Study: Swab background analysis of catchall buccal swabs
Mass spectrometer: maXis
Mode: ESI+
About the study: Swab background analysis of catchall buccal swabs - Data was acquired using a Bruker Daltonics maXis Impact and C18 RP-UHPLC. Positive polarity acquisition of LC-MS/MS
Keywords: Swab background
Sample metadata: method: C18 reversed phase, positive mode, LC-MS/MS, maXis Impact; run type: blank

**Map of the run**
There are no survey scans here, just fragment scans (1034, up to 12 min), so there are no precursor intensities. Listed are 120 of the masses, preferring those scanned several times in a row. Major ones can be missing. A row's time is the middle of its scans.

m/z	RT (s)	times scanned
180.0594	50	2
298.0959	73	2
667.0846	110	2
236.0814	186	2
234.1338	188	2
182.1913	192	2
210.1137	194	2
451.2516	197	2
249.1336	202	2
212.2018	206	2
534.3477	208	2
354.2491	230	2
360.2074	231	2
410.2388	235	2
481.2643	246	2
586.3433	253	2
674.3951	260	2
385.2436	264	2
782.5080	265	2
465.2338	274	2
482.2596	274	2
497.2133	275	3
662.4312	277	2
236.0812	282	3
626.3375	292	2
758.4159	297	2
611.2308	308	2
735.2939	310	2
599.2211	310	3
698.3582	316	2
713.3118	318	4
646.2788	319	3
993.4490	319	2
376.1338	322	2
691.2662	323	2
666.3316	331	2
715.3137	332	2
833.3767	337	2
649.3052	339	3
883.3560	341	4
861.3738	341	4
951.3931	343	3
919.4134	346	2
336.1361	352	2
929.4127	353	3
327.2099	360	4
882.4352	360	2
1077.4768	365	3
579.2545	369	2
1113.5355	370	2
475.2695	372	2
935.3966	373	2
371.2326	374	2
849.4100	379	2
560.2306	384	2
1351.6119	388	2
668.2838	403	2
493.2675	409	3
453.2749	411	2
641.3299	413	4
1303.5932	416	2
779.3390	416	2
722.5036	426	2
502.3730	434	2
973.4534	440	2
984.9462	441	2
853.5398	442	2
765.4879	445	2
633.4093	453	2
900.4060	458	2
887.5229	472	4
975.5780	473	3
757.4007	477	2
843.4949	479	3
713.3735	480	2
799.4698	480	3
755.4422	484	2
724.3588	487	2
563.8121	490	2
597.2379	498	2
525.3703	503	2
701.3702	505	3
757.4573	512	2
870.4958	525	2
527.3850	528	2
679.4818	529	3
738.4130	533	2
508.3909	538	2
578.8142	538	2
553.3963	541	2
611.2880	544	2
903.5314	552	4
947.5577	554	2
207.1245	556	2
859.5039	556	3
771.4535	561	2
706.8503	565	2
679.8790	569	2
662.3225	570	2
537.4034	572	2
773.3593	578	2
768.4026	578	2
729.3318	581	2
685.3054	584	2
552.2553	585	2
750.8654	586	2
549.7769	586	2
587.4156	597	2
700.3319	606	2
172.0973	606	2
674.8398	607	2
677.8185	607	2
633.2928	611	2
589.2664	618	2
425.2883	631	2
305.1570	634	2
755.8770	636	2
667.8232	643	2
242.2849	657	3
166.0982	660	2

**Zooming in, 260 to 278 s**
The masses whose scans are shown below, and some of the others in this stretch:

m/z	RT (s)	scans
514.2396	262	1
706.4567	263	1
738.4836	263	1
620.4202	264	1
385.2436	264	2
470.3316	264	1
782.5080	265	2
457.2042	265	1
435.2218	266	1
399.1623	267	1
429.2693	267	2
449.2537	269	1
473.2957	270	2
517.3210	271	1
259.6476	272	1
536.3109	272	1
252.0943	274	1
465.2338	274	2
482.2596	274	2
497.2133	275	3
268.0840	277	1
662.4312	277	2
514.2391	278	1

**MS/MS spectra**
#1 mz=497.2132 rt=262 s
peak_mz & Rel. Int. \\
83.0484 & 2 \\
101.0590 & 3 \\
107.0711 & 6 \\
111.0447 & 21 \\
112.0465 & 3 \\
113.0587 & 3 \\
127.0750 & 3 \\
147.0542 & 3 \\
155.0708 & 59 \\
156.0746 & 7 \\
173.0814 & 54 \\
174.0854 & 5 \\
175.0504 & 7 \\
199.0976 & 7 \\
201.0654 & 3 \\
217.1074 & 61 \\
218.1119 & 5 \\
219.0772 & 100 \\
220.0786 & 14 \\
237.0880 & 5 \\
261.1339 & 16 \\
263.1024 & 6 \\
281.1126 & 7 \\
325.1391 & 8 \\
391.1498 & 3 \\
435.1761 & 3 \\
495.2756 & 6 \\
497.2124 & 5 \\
Reads as magnesium adduct ion (MgC17H37N4O9S+). (p = 0.82)

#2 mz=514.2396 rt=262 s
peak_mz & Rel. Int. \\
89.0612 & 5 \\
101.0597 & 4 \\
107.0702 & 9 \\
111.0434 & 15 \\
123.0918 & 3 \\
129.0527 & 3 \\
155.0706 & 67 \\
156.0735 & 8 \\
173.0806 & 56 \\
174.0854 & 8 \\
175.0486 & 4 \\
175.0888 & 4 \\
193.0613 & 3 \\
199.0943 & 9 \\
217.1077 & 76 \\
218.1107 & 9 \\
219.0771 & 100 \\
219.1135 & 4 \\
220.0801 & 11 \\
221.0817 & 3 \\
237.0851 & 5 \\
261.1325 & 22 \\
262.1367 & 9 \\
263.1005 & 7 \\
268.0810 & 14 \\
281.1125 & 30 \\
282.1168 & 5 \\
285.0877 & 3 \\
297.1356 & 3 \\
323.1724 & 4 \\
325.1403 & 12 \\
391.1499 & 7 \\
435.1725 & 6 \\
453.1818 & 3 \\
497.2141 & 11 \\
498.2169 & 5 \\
Tentative composition C23H36N3O10+. (p = 0.53).
Fragment ions: 89.0612 C4H9O2+; 107.0702 C4H11O3+; 111.0434 C6H7O2+; 173.0806 C8H13O4+; 199.0943 C5H15N2O6+; 217.1077 C10H17O5+; 219.0771 C11H11N2O3+; 261.1325 C12H21O6+; 281.1125 C13H17N2O5+; 435.1725 C21H27N2O8+; 497.2141 C23H33N2O10+

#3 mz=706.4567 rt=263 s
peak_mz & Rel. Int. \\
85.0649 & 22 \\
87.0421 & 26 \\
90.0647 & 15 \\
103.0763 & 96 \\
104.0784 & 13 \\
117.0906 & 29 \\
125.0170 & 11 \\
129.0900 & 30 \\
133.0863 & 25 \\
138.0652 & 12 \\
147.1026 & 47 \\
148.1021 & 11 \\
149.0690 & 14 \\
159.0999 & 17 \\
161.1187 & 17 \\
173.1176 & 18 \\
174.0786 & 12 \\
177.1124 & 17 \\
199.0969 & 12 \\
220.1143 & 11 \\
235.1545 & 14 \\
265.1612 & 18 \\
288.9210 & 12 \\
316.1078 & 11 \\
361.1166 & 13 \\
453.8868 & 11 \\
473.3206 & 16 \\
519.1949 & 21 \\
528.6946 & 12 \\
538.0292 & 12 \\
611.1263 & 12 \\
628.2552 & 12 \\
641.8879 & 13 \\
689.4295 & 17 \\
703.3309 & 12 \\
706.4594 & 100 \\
Tentative composition C32H68NO15+. This scan alone may not settle the call. (p = 0.76).
Chance of each structure for C32H64O15 [M+NH4]+: C=CCOCCOCCOCCOCCOCCOCCOCCOCCOCCOCCOCCOCCOCCOCCOC (0.29); COCCOCCOCCOCCOCCOCCOCCOCCOCCOCCOCCOCCOCCOC1CCCCO1 (in silico) (0.03); something else (0.68)
Fragment ions: 85.0649 C5H9O+; 103.0763 C5H11O2+; 117.0906 C6H13O2+; 129.0900 C7H13O2+; 133.0863 C6H13O3+; 147.1026 C7H15O3+; 161.1187 C8H17O3+; 173.1176 C9H17O3+; 177.1124 C8H17O4+; 199.0969 C10H15O4+; 220.1143 C16H14N+; 235.1545 C11H23O5+; 265.1612 C19H21O+; 689.4295 C32H65O15+; 706.4594 precursor

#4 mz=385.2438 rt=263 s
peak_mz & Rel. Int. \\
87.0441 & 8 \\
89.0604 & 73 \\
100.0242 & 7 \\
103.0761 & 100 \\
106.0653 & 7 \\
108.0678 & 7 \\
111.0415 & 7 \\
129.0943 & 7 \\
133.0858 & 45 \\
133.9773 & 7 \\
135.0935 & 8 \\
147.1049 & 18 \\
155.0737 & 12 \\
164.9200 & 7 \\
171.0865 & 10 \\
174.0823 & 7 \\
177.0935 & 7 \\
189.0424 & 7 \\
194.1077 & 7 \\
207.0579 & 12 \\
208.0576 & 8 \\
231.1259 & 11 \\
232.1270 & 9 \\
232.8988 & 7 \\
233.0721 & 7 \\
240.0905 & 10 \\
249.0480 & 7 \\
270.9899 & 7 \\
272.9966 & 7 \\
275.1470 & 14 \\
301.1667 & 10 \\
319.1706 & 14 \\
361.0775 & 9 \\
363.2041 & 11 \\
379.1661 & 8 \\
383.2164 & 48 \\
[M+H]+ of C17H36O9; best candidate, uncertain: COCCOCCOCCOCCOCCOCCOCCOCCO. (p = 0.68).
Chance of each structure for C17H36O9 [M+H]+: COCCOCCOCCOCCOCCOCCOCCOCCO (0.68); something else (0.32)
Fragment ions: 87.0441 C4H7O2+; 89.0604 C4H9O2+; 103.0761 C5H11O2+; 133.0858 C6H13O3+; 301.1667 C15H25O6+

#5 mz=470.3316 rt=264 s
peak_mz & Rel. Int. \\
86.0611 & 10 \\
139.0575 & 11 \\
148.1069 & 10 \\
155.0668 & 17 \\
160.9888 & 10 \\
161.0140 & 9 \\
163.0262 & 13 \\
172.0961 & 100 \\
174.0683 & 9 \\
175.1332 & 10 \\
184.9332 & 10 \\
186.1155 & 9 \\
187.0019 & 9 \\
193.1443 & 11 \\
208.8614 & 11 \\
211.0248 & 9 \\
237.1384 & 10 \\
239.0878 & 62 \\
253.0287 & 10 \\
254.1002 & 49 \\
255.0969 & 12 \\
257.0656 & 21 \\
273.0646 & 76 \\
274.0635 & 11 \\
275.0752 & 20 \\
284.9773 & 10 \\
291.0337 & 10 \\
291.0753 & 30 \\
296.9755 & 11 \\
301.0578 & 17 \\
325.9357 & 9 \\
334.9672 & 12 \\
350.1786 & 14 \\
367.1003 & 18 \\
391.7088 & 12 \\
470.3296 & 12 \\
Low-mass fragments fit 148.1069 C5H14N3O2+, 86.0611 C4H8NO+. No confident formula. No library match.

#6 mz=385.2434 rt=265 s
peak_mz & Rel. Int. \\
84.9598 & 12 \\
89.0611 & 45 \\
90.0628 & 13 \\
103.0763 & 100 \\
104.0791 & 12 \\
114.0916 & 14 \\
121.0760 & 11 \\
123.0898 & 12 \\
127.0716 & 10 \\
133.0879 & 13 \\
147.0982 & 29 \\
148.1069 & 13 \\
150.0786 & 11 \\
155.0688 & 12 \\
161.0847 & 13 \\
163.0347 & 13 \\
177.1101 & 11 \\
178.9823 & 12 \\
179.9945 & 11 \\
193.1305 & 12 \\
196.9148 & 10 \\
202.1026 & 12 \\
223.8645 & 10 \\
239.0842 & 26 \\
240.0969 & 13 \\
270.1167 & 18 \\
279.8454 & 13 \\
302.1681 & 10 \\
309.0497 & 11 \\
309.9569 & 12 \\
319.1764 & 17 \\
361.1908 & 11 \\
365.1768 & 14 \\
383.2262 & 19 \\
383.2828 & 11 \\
Tentative composition C17H37O9+. Much of the strong signal is not assigned to this ion.

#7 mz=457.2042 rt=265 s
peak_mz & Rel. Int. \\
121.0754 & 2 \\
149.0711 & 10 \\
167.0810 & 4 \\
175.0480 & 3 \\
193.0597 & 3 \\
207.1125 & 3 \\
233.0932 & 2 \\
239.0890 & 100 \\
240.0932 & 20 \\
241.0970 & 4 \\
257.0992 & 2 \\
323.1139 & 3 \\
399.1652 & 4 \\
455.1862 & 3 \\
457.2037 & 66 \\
C20H34NaO10+; most likely C20H34O10 as [M+Na]+. No structure assigned. (p = 0.85) Class: Carboxylic acids and derivatives. Another ion of the same compound would help confirm this.

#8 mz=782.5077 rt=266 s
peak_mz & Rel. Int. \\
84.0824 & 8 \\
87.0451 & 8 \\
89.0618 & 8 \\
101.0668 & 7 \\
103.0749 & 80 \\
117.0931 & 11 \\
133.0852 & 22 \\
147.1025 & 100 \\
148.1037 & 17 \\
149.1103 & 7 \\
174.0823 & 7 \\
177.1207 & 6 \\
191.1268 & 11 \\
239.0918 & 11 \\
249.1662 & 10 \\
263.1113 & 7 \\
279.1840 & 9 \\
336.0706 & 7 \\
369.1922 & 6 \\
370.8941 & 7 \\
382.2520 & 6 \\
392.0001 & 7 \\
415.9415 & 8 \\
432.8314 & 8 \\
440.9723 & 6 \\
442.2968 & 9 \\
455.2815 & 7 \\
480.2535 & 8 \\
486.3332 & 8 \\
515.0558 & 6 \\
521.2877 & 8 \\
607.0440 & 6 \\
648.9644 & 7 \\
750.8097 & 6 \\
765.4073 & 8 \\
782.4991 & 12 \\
Low-mass fragments fit 87.0451 C4H7O2+, 84.0824 C5H10N+. No confident formula. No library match.

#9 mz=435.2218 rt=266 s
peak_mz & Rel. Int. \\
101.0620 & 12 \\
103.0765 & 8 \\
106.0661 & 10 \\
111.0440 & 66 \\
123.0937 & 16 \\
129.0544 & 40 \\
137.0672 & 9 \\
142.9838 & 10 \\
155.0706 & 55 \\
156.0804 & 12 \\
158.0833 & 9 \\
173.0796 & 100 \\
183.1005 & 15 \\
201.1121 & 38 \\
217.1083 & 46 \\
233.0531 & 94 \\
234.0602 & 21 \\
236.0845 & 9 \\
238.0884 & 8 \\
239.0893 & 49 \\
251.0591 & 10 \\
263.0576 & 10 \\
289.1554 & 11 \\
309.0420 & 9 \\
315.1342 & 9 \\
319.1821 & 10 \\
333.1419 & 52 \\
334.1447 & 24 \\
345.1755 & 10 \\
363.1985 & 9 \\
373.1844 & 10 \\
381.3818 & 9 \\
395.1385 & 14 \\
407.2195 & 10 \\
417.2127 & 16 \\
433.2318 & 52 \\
Elutes with scan 7, and the two masses fit one molecule, C20H34O10, as [M+Na]+ there and [M+H]+ here. So this ion is probably C20H35O10+.
Fragment ions: 103.0765 C5H11O2+; 111.0440 C6H7O2+; 129.0544 C6H9O3+; 173.0796 C8H13O4+; 183.1005 C10H15O3+; 201.1121 C10H17O4+; 217.1083 C10H17O5+; 239.0893 C12H15O5+; 345.1755 C13H29O10+; 363.1985 C17H31O8+; 373.1844 C18H29O8+; 417.2127 C20H33O9+

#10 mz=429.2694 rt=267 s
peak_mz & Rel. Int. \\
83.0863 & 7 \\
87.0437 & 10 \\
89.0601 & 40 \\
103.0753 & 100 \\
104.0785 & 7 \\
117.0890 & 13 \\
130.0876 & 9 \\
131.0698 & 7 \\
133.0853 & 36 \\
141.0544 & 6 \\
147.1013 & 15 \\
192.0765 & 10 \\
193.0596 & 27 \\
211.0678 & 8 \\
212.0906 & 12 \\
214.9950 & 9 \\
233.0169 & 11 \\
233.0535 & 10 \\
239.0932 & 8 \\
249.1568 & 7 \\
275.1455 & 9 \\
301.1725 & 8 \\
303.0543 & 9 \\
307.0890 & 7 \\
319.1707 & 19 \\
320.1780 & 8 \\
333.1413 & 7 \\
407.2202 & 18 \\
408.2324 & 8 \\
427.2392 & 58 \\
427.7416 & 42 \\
C19H41O10+; most likely C19H40O10 as [M+H]+. No structure assigned. (p = 0.74). Class: Organooxygen compounds.
Chance of each structure for C19H40O10 [M+H]+: nonaethylene glycol monomethyl ether, COCCOCCOCCOCCOCCOCCOCCOCCOCCO (0.45); something else (0.55)
Fragment ions: 83.0863 C6H11+; 87.0437 C4H7O2+; 89.0601 C4H9O2+; 103.0753 C5H11O2+; 131.0698 C6H11O3+; 133.0853 C6H13O3+; 141.0544 C7H9O3+; 147.1013 C7H15O3+

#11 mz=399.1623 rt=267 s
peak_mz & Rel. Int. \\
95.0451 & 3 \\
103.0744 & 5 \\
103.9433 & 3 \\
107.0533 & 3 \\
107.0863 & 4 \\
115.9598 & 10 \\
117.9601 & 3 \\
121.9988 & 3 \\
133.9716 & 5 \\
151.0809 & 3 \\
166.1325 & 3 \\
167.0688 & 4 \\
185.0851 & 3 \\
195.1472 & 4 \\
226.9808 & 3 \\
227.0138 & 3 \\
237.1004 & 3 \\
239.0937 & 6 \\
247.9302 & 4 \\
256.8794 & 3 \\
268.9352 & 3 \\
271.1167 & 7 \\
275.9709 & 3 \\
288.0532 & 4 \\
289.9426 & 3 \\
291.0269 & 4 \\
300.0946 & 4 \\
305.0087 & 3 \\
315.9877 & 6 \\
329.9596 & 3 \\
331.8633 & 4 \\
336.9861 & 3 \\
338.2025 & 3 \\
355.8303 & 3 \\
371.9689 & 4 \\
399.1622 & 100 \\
Composition C17H28NaO9+; not identified further. Another ion of the same compound would help confirm this.

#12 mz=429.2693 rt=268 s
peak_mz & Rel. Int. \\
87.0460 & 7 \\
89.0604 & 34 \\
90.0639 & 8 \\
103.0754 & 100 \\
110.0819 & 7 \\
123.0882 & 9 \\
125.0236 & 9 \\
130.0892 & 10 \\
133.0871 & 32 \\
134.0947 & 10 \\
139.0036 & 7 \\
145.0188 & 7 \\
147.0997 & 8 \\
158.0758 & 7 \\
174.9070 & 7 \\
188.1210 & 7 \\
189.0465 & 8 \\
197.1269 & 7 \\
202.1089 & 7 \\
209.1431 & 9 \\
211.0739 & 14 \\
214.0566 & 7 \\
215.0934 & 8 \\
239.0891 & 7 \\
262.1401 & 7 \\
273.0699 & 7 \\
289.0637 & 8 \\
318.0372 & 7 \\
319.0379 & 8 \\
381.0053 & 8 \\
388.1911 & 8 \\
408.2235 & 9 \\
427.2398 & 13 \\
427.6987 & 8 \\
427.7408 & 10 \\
Tentative composition C19H41O10+. (p = 0.78).
Fragment ions: 87.0460 C4H7O2+; 89.0604 C4H9O2+; 103.0754 C5H11O2+; 125.0236 C6H5O3+; 133.0871 C6H13O3+; 215.0934 C10H15O5+

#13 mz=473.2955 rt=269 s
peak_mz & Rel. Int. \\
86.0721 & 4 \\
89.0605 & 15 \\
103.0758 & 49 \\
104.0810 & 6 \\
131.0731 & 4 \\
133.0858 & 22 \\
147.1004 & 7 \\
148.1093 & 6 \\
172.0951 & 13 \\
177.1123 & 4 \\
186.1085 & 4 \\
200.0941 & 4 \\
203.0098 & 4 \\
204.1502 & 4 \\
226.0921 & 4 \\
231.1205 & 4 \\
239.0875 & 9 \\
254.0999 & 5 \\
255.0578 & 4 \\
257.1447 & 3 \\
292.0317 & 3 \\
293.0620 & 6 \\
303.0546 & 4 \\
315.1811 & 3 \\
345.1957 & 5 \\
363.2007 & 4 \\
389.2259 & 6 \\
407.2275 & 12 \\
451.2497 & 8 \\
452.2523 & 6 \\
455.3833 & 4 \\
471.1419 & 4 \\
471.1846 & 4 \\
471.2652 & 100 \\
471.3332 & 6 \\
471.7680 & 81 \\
Tentative composition C21H45O11+. Much of the strong signal is not assigned to this ion.

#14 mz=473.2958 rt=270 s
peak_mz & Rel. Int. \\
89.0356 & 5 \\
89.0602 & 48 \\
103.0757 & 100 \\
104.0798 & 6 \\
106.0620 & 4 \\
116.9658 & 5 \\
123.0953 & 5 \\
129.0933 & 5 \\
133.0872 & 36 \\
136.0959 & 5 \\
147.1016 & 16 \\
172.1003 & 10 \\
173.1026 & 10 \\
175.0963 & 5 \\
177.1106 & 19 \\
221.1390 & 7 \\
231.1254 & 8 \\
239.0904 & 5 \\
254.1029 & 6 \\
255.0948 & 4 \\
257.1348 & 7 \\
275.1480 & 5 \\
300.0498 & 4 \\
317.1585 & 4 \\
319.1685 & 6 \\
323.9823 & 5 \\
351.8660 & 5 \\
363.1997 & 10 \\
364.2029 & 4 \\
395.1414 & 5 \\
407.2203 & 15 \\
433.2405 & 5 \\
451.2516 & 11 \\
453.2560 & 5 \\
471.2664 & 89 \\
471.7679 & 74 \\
[M+H]+ of C21H44O11; best candidate, uncertain: COCCOCCOCCOCCOCCOCCOCCOCCOCCOCCO. (p = 0.62). Class: Organooxygen compounds.
Chance of each structure for C21H44O11 [M+H]+: COCCOCCOCCOCCOCCOCCOCCOCCOCCOCCO (0.62); something else (0.38)
Fragment ions: 89.0602 C4H9O2+; 103.0757 C5H11O2+; 133.0872 C6H13O3+; 147.1016 C7H15O3+; 175.0963 C8H15O4+; 177.1106 C8H17O4+; 221.1390 C10H21O5+; 231.1254 C11H19O5+; 239.0904 C12H15O5+

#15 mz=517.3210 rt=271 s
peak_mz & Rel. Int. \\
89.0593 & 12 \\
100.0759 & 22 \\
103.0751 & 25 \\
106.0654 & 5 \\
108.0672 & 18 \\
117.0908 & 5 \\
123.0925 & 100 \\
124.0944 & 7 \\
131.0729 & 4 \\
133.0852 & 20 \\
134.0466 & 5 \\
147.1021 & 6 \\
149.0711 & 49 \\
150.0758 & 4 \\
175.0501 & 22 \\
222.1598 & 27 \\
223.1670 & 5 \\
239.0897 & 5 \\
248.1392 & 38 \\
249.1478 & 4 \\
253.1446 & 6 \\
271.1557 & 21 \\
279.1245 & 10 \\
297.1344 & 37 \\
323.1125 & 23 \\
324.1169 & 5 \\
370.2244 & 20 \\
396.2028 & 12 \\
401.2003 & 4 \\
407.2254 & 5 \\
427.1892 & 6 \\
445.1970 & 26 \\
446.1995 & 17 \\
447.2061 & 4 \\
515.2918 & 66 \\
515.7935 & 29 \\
Low-mass fragments fit 123.0925 C7H11N2+, 89.0593 C4H9O2+. No confident formula. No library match.

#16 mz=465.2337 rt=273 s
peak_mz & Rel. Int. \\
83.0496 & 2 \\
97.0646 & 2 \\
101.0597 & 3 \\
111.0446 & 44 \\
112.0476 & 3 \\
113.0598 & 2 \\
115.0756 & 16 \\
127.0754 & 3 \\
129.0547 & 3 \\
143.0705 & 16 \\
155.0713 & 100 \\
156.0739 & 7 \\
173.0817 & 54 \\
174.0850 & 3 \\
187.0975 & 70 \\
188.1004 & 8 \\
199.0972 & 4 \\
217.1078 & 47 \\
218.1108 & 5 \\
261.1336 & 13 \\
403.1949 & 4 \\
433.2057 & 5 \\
C21H37O11+; most likely C21H36O11 as [M+H]+. No structure assigned. (p = 0.92). Class: Carboxylic acids and derivatives.
Fragment ions: 111.0446 C6H7O2+; 115.0756 C6H11O2+; 143.0705 C7H11O3+; 173.0817 C8H13O4+; 187.0975 C9H15O4+; 199.0972 C10H15O4+; 217.1078 C10H17O5+; 261.1336 C12H21O6+; 433.2057 C20H33O10+

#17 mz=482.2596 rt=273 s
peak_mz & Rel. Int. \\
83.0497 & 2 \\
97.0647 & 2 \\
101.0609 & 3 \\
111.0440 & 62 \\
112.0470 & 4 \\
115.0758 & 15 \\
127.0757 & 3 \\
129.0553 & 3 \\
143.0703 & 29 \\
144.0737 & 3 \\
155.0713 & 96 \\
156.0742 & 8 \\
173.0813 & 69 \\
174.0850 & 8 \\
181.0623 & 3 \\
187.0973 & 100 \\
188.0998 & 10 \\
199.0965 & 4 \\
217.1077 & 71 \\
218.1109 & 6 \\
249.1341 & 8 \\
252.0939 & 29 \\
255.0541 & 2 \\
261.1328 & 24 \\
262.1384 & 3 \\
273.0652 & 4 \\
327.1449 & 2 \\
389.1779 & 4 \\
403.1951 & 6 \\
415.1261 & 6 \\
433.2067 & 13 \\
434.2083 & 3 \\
Appears at about the same time as scan 16, and the two masses fit one molecule, C21H36O11, as [M+H]+ there and [M+NH4]+ here. The ion is then C21H40NO11+.
Fragment ions: 111.0440 C6H7O2+; 115.0758 C6H11O2+; 143.0703 C7H11O3+; 173.0813 C8H13O4+; 187.0973 C9H15O4+; 199.0965 C10H15O4+; 217.1077 C10H17O5+; 249.1341 C11H21O6+; 261.1328 C12H21O6+; 403.1951 C19H31O9+; 433.2067 C20H33O10+

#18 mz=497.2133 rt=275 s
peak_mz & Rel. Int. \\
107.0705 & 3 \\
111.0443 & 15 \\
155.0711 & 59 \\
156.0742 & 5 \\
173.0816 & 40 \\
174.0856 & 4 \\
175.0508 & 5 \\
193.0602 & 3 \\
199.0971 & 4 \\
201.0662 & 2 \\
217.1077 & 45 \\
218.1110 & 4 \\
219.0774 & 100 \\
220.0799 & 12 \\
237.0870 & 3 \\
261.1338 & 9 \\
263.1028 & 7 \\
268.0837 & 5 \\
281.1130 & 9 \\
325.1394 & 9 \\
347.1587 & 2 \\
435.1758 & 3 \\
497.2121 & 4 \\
Reads as magnesium adduct ion (MgC17H37N4O9S+). (p = 0.82)

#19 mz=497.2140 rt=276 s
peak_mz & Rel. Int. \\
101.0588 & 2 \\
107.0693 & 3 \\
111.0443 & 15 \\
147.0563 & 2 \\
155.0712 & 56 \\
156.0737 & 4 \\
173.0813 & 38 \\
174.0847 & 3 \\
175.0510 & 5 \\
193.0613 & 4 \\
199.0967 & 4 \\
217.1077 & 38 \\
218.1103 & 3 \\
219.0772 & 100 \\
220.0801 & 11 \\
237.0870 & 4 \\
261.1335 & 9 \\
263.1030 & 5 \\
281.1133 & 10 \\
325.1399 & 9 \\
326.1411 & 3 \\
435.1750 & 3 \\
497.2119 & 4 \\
Reads as magnesium adduct ion (MgC17H37N4O9S+). (p = 0.82)

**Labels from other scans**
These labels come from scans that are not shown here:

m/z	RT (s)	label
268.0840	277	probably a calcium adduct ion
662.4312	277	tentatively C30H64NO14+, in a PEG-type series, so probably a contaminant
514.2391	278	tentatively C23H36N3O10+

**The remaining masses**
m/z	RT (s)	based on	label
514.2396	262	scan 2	tentatively C23H36N3O10+
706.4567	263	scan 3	tentatively C32H68NO15+, in a PEG-type series, so probably a contaminant
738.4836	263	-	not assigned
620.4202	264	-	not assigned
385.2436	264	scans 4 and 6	tentatively COCCOCCOCCOCCOCCOCCOCCOCCO, C17H36O9 [M+H]+, usually a lab contaminant
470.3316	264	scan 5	not assigned
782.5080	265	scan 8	not assigned
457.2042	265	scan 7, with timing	probably [M+Na]+ of the molecule that gives 435.2218 (C20H34O10)
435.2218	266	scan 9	probably C20H34O10 [M+H]+
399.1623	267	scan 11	probably C17H28NaO9+
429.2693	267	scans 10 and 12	probably C19H40O10 [M+H]+
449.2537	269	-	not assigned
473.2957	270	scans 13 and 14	tentatively COCCOCCOCCOCCOCCOCCOCCOCCOCCOCCO, C21H44O11 [M+H]+, usually a lab contaminant
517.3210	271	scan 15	not assigned
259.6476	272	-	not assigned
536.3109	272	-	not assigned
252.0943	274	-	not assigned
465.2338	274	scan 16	probably C21H36O11 [M+H]+
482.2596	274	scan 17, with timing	probably [M+NH4]+ of the molecule that gives 465.2338 (C21H36O11)
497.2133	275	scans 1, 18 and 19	probably a magnesium adduct ion

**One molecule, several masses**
- At 266 s, 2 masses probably come from one molecule, C20H34O10: 435.2218 [M+H]+ and 457.2042 [M+Na]+.
- At 274 s, 2 masses probably come from one molecule, C21H36O11: 465.2338 [M+H]+ and 482.2596 [M+NH4]+.